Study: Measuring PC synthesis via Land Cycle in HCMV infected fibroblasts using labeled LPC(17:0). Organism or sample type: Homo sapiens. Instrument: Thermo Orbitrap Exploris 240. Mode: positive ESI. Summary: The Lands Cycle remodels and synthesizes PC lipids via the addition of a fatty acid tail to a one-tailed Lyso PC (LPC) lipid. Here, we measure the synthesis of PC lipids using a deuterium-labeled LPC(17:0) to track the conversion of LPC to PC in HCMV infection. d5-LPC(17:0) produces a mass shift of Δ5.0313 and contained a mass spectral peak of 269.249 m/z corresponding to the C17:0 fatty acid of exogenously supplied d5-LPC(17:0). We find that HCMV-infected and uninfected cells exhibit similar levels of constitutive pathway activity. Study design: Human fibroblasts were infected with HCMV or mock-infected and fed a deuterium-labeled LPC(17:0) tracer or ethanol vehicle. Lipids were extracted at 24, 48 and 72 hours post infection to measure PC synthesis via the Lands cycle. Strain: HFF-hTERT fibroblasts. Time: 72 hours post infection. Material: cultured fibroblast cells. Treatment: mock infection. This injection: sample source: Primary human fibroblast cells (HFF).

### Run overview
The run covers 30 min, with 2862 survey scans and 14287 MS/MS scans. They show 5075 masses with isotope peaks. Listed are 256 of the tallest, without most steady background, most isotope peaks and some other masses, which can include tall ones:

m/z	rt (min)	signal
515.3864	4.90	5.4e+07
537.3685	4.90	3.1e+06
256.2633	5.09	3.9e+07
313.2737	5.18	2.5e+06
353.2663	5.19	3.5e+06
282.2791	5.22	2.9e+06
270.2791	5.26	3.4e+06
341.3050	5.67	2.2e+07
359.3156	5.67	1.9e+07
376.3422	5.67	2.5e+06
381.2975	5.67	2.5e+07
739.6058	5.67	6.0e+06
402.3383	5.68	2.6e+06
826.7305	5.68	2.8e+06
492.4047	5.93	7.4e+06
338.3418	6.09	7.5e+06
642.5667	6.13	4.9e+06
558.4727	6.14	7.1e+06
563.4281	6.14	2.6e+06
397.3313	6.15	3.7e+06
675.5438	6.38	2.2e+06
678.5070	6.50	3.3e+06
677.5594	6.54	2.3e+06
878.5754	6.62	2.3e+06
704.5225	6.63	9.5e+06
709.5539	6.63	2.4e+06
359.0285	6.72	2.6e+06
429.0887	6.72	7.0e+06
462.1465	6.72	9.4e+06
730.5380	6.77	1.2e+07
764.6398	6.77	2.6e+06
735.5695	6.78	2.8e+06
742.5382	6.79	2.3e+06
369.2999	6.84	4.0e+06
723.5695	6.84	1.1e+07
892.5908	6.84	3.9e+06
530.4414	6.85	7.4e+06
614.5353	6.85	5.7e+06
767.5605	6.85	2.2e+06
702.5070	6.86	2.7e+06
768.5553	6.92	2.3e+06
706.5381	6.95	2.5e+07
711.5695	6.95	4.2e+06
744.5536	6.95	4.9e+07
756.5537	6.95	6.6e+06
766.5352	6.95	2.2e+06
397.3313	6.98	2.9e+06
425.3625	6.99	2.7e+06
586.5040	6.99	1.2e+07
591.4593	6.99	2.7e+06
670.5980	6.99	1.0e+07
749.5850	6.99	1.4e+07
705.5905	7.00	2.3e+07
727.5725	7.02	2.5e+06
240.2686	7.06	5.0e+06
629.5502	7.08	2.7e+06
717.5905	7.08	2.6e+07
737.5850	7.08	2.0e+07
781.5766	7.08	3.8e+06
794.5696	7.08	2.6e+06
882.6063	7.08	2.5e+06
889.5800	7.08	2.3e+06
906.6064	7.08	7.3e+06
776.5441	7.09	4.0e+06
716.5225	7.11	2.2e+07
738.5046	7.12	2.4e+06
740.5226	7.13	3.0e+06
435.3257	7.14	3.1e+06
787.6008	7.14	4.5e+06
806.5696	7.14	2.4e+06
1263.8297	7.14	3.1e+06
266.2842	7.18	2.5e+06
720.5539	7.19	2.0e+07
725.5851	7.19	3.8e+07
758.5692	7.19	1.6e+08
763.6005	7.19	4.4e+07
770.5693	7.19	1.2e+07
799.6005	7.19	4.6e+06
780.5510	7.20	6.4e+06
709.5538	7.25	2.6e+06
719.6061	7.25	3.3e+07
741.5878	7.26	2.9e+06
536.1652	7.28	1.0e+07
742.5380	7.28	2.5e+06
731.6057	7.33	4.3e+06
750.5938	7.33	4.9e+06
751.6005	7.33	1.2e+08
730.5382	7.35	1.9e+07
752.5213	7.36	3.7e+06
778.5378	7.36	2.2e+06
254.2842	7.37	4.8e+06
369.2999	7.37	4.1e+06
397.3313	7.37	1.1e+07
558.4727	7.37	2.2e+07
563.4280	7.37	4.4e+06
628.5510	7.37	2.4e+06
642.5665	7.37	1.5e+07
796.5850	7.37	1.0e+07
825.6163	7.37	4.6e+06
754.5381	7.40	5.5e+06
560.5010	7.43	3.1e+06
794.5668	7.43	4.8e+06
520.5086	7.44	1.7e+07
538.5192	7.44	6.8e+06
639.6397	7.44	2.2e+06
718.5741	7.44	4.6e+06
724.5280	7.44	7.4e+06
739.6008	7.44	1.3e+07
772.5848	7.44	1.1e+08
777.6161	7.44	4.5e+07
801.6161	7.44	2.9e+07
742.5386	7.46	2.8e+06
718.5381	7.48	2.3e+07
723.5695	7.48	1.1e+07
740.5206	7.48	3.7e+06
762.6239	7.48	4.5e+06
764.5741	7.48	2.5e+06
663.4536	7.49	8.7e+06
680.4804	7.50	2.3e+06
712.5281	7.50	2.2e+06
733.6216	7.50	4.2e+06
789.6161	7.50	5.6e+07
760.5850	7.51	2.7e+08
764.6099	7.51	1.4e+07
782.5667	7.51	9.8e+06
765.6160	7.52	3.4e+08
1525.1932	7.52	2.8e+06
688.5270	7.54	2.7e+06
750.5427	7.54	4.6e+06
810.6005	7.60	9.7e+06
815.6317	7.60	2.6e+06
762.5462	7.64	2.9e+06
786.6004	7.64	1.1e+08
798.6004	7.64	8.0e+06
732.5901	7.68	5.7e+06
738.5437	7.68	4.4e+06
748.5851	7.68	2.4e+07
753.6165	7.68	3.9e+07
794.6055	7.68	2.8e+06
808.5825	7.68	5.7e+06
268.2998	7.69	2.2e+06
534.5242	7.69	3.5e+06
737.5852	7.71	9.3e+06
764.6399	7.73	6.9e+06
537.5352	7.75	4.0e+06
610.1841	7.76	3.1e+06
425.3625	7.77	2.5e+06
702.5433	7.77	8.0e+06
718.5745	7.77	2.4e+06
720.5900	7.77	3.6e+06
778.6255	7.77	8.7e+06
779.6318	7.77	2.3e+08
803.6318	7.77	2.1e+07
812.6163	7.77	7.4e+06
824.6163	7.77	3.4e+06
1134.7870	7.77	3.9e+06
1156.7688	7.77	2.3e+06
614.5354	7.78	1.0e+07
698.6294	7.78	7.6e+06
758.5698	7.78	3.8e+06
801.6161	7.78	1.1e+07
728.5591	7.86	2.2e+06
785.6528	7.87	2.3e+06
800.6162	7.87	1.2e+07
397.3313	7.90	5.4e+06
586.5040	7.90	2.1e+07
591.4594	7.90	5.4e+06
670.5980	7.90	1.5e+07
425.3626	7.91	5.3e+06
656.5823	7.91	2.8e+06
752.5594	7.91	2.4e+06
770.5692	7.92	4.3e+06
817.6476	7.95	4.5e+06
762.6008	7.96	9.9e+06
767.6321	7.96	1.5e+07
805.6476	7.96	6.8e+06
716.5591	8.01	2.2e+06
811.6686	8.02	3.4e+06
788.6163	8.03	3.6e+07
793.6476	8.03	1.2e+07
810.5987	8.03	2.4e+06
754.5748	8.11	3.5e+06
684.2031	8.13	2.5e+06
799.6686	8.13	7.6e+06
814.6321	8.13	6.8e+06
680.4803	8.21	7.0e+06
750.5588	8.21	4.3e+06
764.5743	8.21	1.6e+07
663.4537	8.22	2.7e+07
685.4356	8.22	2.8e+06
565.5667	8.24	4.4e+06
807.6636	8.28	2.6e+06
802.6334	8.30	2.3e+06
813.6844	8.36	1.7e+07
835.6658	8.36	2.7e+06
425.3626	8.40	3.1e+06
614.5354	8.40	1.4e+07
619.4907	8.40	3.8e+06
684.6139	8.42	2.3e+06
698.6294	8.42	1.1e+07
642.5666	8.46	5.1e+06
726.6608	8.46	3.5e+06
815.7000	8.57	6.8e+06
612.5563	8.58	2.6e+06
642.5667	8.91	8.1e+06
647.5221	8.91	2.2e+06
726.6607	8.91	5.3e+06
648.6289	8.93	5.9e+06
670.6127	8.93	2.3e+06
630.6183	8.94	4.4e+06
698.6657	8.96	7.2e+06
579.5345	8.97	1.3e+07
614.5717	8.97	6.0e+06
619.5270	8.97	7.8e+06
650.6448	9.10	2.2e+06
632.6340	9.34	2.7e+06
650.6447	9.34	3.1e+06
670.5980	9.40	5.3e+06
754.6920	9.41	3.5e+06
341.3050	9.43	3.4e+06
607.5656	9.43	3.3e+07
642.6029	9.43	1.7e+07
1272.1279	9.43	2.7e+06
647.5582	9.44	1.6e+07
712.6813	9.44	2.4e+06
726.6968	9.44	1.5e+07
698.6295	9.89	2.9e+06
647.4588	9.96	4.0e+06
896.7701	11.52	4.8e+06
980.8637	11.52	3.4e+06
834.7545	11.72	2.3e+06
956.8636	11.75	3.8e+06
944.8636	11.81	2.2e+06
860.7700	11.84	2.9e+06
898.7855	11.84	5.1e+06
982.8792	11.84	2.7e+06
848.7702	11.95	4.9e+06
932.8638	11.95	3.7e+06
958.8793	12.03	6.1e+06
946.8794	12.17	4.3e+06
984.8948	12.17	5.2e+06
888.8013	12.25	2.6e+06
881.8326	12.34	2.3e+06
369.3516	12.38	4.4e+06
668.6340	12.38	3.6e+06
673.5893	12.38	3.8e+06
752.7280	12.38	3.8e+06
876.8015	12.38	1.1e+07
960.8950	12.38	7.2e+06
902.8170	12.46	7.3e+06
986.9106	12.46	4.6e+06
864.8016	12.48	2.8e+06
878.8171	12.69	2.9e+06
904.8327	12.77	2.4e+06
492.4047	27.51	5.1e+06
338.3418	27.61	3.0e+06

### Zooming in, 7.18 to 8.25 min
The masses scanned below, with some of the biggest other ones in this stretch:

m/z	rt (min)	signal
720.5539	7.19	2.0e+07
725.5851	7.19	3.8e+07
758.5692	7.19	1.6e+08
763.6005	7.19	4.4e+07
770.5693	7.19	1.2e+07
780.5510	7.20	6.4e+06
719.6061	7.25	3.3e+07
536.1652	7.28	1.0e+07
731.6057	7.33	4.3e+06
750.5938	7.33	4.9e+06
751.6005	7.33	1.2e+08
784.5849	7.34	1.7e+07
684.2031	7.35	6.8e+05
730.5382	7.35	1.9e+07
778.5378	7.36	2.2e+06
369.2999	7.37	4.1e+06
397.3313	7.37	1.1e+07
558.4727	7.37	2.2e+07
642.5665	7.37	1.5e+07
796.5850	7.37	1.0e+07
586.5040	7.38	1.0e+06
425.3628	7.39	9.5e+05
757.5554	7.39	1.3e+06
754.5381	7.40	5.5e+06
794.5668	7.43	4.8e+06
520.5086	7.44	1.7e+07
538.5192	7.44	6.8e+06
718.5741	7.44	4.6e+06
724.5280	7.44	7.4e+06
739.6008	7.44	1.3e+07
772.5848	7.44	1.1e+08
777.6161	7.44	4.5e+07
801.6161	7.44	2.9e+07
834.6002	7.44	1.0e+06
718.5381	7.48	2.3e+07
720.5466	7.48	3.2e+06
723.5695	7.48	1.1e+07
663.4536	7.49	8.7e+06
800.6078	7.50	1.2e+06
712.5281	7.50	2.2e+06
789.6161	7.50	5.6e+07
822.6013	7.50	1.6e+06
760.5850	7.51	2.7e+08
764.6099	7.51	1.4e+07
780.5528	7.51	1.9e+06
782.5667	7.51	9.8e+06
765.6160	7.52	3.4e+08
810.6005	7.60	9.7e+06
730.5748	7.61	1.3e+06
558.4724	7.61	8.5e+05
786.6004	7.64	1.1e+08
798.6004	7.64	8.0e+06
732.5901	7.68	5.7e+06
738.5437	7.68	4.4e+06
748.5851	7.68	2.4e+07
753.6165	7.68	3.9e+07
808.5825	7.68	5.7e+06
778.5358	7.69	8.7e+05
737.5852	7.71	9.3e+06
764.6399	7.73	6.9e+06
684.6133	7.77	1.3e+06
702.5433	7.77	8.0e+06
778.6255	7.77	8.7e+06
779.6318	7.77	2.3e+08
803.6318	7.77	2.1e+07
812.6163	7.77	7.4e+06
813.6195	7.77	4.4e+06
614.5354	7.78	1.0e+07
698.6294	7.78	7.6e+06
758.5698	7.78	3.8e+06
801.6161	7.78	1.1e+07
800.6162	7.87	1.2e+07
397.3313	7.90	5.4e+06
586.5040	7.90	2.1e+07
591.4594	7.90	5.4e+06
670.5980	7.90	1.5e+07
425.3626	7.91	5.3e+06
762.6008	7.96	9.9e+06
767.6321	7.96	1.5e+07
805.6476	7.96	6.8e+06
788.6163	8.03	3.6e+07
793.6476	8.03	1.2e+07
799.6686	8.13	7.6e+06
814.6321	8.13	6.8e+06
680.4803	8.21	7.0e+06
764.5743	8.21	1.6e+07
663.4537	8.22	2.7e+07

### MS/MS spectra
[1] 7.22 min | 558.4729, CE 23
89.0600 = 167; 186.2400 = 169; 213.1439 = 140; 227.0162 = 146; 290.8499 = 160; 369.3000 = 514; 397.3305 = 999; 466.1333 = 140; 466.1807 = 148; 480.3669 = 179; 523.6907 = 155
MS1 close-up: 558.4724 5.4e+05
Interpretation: Ion formula probably C32H64NO6+.
Peak assignments: 369.3000 C22H41O4+ | 397.3305 C24H45O4+

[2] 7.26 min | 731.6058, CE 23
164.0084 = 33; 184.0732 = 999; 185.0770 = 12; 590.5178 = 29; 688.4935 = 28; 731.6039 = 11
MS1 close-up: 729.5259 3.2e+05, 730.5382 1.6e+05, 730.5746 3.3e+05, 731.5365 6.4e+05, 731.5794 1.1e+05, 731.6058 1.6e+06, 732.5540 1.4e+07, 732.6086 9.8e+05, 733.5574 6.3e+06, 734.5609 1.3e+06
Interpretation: [M+H]+ of SM 36:1;O2, C41H83N2O6P (rule-based lipid annotation). Only the total of carbons and double bonds is known.
Peak assignments: 184.0732 C5H15NO4P+ | 731.6039 C41H84N2O6P+ (precursor)

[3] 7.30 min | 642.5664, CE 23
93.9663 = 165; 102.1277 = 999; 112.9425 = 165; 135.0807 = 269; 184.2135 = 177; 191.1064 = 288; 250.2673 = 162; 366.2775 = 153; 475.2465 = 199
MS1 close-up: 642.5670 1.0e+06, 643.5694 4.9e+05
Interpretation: The ion is C38H76NO6+. Estimated probability 0.97. Class: Glycerolipids. This scan alone may not settle the call.
Peak assignments: 135.0807 C9H11O+ | 191.1064 C12H15O2+

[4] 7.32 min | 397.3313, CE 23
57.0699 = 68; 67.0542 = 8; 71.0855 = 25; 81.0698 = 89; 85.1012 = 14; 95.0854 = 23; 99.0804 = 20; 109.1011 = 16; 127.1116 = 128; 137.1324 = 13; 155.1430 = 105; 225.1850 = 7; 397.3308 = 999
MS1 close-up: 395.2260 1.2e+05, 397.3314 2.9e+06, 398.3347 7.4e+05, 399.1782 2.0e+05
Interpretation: Comes out with scan 1, whose fragments include this mass, so it may be a piece broken off in the ion source. From this scan alone: The ion is C24H45O4+. Estimated probability 0.99. Class: Fatty Acyls. Possibly formed in the source.
Peak assignments: 57.0699 C4H9+ | 67.0542 C5H7+ | 71.0855 C5H11+ | 81.0698 C6H9+ | 85.1012 C6H13+ | 95.0854 C7H11+ | 99.0804 C6H11O+ | 109.1011 C8H13+ | 127.1116 C8H15O+ | 137.1324 C10H17+ | 155.1430 C10H19O+ | 225.1850 C14H25O2+ | 397.3308 C24H45O4+ (precursor)

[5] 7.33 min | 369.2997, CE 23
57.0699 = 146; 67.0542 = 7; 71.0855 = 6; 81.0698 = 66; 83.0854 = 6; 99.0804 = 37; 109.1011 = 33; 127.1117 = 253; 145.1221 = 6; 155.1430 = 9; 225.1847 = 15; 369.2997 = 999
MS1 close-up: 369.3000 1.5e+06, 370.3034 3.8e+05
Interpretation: Comes out with scan 1, which has this ion among its fragments, so it may be a piece broken off in the ion source. Without that clue: The ion is C22H41O4+. Estimated probability 1.00. Class: Fatty Acyls. Possibly formed in the source.
Peak assignments: 57.0699 C4H9+ | 81.0698 C6H9+ | 99.0804 C6H11O+ | 109.1011 C8H13+ | 127.1117 C8H15O+ | 225.1847 C14H25O2+ | 369.2997 C22H41O4+ (precursor)

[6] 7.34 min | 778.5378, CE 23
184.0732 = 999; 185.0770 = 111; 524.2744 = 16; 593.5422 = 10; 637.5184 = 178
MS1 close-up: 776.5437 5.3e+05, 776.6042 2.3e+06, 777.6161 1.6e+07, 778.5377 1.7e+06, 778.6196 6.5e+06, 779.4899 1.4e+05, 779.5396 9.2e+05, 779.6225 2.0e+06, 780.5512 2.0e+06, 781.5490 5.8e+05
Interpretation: The ion is C44H77NO8P+. Estimated probability 0.99. Class: Glycerophospholipids.
Peak assignments: 184.0732 C5H15NO4P+ | 637.5184 C42H69O4+

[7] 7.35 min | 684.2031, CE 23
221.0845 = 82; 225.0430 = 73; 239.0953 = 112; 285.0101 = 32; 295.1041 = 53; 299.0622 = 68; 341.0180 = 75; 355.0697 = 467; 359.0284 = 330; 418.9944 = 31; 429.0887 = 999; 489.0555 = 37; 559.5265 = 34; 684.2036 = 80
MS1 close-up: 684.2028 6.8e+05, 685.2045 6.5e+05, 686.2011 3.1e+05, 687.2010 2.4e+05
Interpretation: Likely siloxane background ion. Estimated probability 0.95.

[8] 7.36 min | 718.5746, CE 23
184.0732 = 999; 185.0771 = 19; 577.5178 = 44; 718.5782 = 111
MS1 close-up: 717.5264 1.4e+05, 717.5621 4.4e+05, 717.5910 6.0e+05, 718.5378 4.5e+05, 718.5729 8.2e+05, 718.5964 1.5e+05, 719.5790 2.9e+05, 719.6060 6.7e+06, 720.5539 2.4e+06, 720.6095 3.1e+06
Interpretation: Likely the lipid PC O-32:1 (C40H80NO7P, [M+H]+). Estimated probability 0.87.
Peak assignments: 184.0732 C5H15NO4P+ | 577.5178 C37H69O4+ | 718.5782 C40H81NO7P+ (precursor)

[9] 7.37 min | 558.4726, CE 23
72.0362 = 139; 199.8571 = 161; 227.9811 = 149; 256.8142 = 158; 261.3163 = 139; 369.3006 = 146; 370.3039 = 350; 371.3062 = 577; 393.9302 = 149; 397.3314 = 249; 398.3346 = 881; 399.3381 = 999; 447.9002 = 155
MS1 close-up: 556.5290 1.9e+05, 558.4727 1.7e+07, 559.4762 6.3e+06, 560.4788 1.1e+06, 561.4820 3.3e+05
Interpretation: Ion formula probably C32H64NO6+. Some main peaks are unassigned, so the spectrum may be mixed.

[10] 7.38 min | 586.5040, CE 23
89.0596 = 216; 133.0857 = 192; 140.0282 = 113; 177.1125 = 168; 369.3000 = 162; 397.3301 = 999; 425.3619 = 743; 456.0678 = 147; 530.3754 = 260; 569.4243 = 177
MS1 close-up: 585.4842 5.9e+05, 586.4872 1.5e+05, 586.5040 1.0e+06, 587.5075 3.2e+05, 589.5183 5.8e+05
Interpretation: Ion formula probably C34H68NO6+.
Peak assignments: 369.3000 C22H41O4+ | 397.3301 C24H45O4+ | 425.3619 C26H49O4+

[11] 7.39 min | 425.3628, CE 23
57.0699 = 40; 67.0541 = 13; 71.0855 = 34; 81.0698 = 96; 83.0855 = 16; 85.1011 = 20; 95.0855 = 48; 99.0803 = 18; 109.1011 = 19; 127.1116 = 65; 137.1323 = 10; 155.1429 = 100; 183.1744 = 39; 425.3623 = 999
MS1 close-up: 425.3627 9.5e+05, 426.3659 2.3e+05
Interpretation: The ion is C26H49O4+. Possibly formed in the source. Estimated probability 1.00.
Peak assignments: 57.0699 C4H9+ | 67.0541 C5H7+ | 71.0855 C5H11+ | 81.0698 C6H9+ | 83.0855 C6H11+ | 85.1011 C6H13+ | 95.0855 C7H11+ | 99.0803 C6H11O+ | 109.1011 C8H13+ | 127.1116 C8H15O+ | 137.1323 C10H17+ | 155.1429 C10H19O+ | 183.1744 C12H23O+ | 425.3623 C26H49O4+ (precursor)

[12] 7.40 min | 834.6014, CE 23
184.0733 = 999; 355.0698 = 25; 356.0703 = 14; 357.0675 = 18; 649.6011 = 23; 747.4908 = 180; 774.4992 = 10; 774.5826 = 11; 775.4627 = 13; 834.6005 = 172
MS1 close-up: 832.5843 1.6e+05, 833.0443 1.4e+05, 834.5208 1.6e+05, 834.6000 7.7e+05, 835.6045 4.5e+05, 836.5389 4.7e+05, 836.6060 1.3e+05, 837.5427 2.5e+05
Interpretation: Lipid: PC 40:6 (C48H84NO8P, [M+H]+).
Peak assignments: 184.0733 C5H15NO4P+ | 834.6005 C48H85NO8P+ (precursor)

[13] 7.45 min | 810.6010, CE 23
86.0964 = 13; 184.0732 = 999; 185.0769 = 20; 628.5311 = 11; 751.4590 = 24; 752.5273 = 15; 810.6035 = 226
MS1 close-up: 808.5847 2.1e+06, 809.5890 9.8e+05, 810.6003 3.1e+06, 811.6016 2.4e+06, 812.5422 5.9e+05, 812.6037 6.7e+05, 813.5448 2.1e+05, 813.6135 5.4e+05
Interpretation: phosphatidylcholine; PC 38:4; C46H84NO8P; [M+H]+.
Peak assignments: 184.0732 C5H15NO4P+ | 810.6035 C46H85NO8P+ (precursor)

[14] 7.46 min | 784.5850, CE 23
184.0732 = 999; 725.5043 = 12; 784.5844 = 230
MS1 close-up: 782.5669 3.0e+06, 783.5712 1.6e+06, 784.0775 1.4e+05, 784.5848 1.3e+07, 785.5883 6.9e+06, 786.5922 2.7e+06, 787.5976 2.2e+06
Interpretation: Likely formula C44H82NO8P ([M+H]+, ion C44H83NO8P+). Estimated probability 0.91. Class: Glycerophospholipids.
Peak assignments: 184.0732 C5H15NO4P+ | 784.5844 C44H83NO8P+ (precursor)

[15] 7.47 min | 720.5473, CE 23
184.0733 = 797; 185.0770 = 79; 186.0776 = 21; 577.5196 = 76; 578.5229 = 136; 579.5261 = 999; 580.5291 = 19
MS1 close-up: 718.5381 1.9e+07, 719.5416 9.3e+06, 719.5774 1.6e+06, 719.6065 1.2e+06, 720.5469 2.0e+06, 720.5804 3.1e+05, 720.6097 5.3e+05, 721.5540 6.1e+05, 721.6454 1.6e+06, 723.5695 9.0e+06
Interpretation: Ion formula probably C39H77NO8P+. The selected precursor is its M+2 isotope peak. Estimated probability 0.80.

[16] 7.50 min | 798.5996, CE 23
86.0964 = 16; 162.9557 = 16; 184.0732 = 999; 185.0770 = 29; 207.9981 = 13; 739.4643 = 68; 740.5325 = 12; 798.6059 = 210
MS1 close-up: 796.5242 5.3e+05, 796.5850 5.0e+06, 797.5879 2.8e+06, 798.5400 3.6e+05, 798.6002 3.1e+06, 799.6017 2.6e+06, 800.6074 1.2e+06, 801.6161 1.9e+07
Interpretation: Ion formula probably C45H85NO8P+. Estimated probability 0.89. Class: Glycerophospholipids.
Peak assignments: 184.0732 C5H15NO4P+ | 798.6059 C45H85NO8P+ (precursor)

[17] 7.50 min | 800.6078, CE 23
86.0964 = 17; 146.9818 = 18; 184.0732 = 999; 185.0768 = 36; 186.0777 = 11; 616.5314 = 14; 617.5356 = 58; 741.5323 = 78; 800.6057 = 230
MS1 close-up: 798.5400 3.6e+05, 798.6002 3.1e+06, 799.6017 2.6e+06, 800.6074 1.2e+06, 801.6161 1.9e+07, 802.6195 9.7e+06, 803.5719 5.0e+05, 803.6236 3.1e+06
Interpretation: Ion formula probably C45H85NO8P+.

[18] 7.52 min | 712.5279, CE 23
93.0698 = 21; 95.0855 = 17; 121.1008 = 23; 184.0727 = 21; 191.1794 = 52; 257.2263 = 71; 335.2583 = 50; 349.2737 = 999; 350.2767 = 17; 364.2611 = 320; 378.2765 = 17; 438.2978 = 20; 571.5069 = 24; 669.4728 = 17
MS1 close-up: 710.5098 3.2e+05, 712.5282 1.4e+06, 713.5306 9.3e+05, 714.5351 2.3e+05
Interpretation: The ion is C40H75NO7P+. Estimated probability 0.97. Class: Glycerophospholipids.
Peak assignments: 191.1794 C14H23+ | 257.2263 C19H29+ | 335.2583 C21H35O3+ | 349.2737 C22H37O3+ | 364.2611 C18H39NO4P+

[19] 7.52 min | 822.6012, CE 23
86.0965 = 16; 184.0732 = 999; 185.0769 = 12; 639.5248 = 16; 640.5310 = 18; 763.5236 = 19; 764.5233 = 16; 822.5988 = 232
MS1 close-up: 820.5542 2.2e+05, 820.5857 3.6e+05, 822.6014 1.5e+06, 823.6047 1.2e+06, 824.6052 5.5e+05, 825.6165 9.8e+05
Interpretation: The ion is C47H85NO8P+. Estimated probability 0.99. Class: Glycerophospholipids.
Peak assignments: 184.0732 C5H15NO4P+ | 822.5988 C47H85NO8P+ (precursor)

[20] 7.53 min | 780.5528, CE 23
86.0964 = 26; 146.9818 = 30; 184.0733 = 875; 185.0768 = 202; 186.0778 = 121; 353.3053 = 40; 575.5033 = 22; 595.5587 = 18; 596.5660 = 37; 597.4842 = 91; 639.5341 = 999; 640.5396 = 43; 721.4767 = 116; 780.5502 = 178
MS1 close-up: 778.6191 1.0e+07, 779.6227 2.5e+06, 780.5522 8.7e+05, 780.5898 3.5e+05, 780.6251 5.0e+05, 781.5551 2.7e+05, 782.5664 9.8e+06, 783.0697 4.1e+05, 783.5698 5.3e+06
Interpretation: Ion formula probably C42H80NNaO8P+. Estimated probability 0.85. Class: Glycerophospholipids. This ion alone may not settle the call.
Peak assignments: 353.3053 C22H41O3+ | 721.4767 C39H71NaO8P+ | 780.5502 C42H80NNaO8P+ (precursor)

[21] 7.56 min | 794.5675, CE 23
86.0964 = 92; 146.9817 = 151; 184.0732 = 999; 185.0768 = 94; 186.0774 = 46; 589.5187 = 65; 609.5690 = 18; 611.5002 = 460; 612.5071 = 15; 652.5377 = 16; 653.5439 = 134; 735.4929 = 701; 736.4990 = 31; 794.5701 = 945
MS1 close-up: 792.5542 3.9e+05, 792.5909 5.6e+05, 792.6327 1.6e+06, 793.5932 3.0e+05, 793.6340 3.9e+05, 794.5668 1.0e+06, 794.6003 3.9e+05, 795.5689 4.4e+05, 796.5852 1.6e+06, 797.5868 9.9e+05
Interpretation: Ion formula probably C43H82NNaO8P+. Estimated probability 0.67.
Peak assignments: 86.0964 C5H12N+ | 146.9817 C2H5NaO4P+ | 589.5187 C38H69O4+ | 735.4929 C40H73NaO8P+ | 794.5701 C43H82NNaO8P+ (precursor)

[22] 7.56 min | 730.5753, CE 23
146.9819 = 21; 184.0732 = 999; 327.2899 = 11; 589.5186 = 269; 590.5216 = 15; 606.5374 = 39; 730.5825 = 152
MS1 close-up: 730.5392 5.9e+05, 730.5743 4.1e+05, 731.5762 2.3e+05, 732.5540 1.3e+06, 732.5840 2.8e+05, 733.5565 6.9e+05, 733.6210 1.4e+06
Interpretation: The ion is C41H81NO7P+. Estimated probability 0.99. Class: Glycerophospholipids.
Peak assignments: 184.0732 C5H15NO4P+ | 589.5186 C38H69O4+ | 730.5825 C41H81NO7P+ (precursor)

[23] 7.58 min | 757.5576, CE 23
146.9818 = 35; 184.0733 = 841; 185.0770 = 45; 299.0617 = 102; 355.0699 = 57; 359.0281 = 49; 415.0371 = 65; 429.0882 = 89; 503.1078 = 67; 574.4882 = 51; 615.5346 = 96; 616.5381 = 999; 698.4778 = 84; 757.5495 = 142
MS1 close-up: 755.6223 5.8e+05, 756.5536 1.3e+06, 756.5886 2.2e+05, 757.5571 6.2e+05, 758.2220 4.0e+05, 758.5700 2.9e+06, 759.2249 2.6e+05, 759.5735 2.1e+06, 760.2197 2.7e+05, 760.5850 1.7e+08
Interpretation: The ion is C42H79NO8P+. The selected precursor is its M+1 isotope peak.

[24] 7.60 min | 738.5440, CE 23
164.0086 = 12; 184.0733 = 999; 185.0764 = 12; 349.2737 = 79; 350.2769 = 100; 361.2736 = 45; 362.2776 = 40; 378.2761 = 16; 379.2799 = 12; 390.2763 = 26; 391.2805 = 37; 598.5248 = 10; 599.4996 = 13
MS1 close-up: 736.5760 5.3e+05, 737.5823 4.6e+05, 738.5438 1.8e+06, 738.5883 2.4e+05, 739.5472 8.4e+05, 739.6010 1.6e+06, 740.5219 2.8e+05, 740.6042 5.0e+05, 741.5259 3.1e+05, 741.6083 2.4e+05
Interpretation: Level 3: PC O-34:5 | C42H76NO7P | [M+H]+.
Peak assignments: 184.0733 C5H15NO4P+ | 349.2737 C22H37O3+ | 361.2736 C23H37O3+

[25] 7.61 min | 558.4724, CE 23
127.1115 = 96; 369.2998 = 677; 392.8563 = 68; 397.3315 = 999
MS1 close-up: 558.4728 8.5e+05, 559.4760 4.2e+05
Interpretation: Likely formula C32H60O6 ([M+NH4]+, ion C32H64NO6+). Estimated probability 1.00. Class: Glycerolipids.
Peak assignments: 127.1115 C8H15O+ | 369.2998 C22H41O4+ | 397.3315 C24H45O4+

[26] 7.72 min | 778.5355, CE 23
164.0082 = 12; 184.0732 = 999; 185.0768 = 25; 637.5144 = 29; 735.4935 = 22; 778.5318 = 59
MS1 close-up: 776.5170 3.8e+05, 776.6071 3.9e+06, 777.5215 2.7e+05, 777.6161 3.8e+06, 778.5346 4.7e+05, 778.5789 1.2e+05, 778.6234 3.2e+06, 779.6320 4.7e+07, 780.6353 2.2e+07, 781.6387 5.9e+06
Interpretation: Ion formula probably C42H78NNaO8P+. Estimated probability 0.70. The spectrum may be mixed.

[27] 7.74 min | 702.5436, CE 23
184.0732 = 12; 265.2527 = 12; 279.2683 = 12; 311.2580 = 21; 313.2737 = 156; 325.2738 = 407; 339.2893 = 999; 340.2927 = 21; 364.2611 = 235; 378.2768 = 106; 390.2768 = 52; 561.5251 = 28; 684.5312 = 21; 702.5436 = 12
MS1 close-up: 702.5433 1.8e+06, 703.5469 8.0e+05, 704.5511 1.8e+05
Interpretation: Likely formula C39H76NO7P ([M+H]+, ion C39H77NO7P+). Estimated probability 1.00. Class: Glycerophospholipids.
Peak assignments: 313.2737 C19H37O3+ | 325.2738 C20H37O3+ | 339.2893 C21H39O3+ | 364.2611 C18H39NO4P+ | 378.2768 C19H41NO4P+ | 390.2768 C20H41NO4P+ | 702.5436 C39H77NO7P+ (precursor)

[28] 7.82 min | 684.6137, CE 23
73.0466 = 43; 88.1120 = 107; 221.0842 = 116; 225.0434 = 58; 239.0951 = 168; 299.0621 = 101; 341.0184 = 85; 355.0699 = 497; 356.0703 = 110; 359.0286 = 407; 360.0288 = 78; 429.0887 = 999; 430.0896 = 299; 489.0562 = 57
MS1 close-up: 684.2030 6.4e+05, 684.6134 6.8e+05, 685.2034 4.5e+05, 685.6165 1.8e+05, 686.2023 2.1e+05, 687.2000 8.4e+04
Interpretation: Likely siloxane background ion. Estimated probability 0.95. The spectrum may be mixed.

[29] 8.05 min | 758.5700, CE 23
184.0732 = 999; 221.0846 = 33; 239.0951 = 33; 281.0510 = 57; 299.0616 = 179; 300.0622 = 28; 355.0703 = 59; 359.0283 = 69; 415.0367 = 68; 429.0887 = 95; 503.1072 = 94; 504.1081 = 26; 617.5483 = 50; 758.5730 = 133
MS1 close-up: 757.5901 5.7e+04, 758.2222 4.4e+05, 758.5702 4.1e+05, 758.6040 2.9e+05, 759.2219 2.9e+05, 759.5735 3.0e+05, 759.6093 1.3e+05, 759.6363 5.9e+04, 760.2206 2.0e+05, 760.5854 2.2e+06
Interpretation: Likely formula C42H80NO8P ([M+H]+, ion C42H81NO8P+). Estimated probability 0.88. Class: Glycerophospholipids. The spectrum may be mixed.
Peak assignments: 184.0732 C5H15NO4P+ | 758.5730 C42H81NO8P+ (precursor)

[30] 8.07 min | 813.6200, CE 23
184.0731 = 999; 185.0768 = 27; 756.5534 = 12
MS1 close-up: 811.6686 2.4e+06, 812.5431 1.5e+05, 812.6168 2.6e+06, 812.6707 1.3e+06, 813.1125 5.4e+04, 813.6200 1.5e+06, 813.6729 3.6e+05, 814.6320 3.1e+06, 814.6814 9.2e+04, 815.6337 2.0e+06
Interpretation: Likely the lipid PC 38:3 (C46H86NO8P, [M+H]+). The selected precursor is its M+1 isotope peak. Estimated probability 0.86.

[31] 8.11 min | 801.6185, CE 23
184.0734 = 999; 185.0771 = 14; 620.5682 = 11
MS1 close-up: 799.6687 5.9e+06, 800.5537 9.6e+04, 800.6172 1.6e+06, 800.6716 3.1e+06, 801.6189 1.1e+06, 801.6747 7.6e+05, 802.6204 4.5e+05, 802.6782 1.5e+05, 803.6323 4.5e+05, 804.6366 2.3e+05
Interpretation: Ion formula probably C45H87NO8P+.

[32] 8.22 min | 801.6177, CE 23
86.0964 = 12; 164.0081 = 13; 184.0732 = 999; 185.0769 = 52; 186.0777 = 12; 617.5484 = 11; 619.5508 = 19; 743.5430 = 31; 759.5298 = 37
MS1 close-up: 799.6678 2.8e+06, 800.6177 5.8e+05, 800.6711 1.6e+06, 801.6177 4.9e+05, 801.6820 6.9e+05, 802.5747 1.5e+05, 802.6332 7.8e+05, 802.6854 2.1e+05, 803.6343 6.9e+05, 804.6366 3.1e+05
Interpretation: Ion formula probably C45H87NO8P+. The spectrum may be mixed.

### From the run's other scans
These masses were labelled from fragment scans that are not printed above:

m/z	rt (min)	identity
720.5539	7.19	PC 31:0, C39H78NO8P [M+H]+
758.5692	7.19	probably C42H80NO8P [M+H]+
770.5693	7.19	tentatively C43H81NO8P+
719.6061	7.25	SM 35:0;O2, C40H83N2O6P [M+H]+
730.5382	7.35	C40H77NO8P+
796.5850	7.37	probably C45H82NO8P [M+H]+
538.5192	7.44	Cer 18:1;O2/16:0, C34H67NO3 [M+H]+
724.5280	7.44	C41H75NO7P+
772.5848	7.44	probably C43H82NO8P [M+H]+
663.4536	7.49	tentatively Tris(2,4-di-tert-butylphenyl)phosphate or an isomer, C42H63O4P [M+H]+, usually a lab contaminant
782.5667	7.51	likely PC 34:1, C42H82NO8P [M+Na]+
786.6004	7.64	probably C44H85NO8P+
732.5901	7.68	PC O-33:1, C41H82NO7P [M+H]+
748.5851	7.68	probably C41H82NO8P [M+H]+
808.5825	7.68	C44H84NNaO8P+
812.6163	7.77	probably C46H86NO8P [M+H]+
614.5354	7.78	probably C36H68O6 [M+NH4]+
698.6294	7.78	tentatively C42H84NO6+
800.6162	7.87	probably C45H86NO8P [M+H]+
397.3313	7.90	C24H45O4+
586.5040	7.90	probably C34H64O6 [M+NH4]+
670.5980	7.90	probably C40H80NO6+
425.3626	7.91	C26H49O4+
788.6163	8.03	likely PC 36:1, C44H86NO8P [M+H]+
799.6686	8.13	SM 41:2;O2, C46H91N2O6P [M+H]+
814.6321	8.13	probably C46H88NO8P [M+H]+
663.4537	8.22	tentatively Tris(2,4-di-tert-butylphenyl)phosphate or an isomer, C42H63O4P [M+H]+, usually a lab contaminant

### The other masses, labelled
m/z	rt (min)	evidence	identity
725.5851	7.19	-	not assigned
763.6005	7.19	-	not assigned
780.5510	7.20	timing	probably [M+Na]+ of the molecule that gives 758.5692 (C42H80NO8P)
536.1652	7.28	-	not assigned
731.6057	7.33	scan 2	SM 36:1;O2, C41H83N2O6P [M+H]+
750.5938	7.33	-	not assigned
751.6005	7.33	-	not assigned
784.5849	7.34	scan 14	probably C44H82NO8P [M+H]+
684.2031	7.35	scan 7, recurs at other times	probably a siloxane background ion (perhaps background, or a peak's tail)
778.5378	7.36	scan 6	C44H77NO8P+
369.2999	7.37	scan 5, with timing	C22H41O4+, probably an in-source fragment of the molecule that gives 558.4727 (tentatively C32H64NO6+)
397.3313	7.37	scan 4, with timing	C24H45O4+, probably an in-source fragment of the molecule that gives 558.4727 (tentatively C32H64NO6+)
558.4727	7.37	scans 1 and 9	tentatively C32H64NO6+
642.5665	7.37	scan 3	probably C38H76NO6+
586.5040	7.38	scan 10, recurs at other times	tentatively C34H68NO6+ (perhaps background, or a peak's tail)
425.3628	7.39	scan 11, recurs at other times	C26H49O4+ (perhaps background, or a peak's tail)
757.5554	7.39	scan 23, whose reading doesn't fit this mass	not assigned
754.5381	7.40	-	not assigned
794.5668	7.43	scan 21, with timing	probably [M+Na]+ of the molecule that gives 772.5848 (C43H82NO8P)
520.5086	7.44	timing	probably [M+H-H2O]+ of the molecule that gives 538.5192 (Cer 18:1;O2/16:0)
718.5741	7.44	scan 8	likely PC O-32:1, C40H80NO7P [M+H]+
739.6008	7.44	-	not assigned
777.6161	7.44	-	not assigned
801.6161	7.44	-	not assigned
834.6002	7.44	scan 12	PC 40:6, C48H84NO8P [M+H]+
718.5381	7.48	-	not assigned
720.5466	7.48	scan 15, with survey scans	probably an isotope peak of 718.5381
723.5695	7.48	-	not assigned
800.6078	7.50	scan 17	perhaps an isotope peak of C45H85NO8P+
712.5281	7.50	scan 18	C40H75NO7P+
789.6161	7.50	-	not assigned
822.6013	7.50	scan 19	C47H85NO8P+
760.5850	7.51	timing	probably [M+H]+ of the molecule that gives 782.5667 (likely PC 34:1)
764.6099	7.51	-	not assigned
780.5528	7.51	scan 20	tentatively C42H80NNaO8P+
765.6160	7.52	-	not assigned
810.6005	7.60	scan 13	PC 38:4, C46H84NO8P [M+H]+
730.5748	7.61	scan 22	C41H81NO7P+
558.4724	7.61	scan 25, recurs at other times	probably C32H60O6 [M+NH4]+ (perhaps background, or a peak's tail)
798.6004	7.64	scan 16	tentatively C45H85NO8P+
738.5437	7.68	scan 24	PC O-34:5, C42H76NO7P [M+H]+
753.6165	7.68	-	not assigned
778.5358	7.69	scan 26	tentatively C42H78NNaO8P+ (the spectrum may be mixed)
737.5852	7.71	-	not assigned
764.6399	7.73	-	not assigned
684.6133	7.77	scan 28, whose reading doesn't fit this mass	not assigned
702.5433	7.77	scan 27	probably C39H76NO7P [M+H]+
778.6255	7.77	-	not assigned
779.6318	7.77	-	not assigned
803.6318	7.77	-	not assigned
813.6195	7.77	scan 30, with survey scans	probably an isotope peak of 812.6163
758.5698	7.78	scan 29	probably C42H80NO8P [M+H]+ (the spectrum may be mixed)
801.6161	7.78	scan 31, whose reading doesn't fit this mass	not assigned
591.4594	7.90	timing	probably [M+Na]+ of the molecule that gives 586.5040 (C34H64O6)
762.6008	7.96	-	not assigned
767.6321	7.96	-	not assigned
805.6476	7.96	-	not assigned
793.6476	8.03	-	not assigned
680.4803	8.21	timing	probably [M+NH4]+ of the molecule that gives 663.4537 (tentatively Tris(2,4-di-tert-butylphenyl)phosphate or an isomer), usually a lab contaminant
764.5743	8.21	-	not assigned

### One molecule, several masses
- At 7.19 min, 2 masses probably come from one molecule, C42H80NO8P: 758.5692 [M+H]+ and 780.5510 [M+Na]+.
- At 7.44 min, 2 masses probably come from one molecule, Cer 18:1;O2/16:0 (C34H67NO3): 538.5192 [M+H]+ and 520.5086 [M+H-H2O]+.
- At 7.44 min, 2 masses probably come from one molecule, C43H82NO8P: 772.5848 [M+H]+ and 794.5668 [M+Na]+.
- At 7.51 min, 2 masses probably come from one molecule, likely PC 34:1 (C42H82NO8P): 782.5667 [M+Na]+ and 760.5850 [M+H]+.
- At 7.90 min, 2 masses probably come from one molecule, C34H64O6: 586.5040 [M+NH4]+ and 591.4594 [M+Na]+.
- At 8.22 min, 2 masses probably come from one molecule, tentatively Tris(2,4-di-tert-butylphenyl)phosphate or an isomer (C42H63O4P), usually a lab contaminant: 663.4537 [M+H]+ and 680.4803 [M+NH4]+.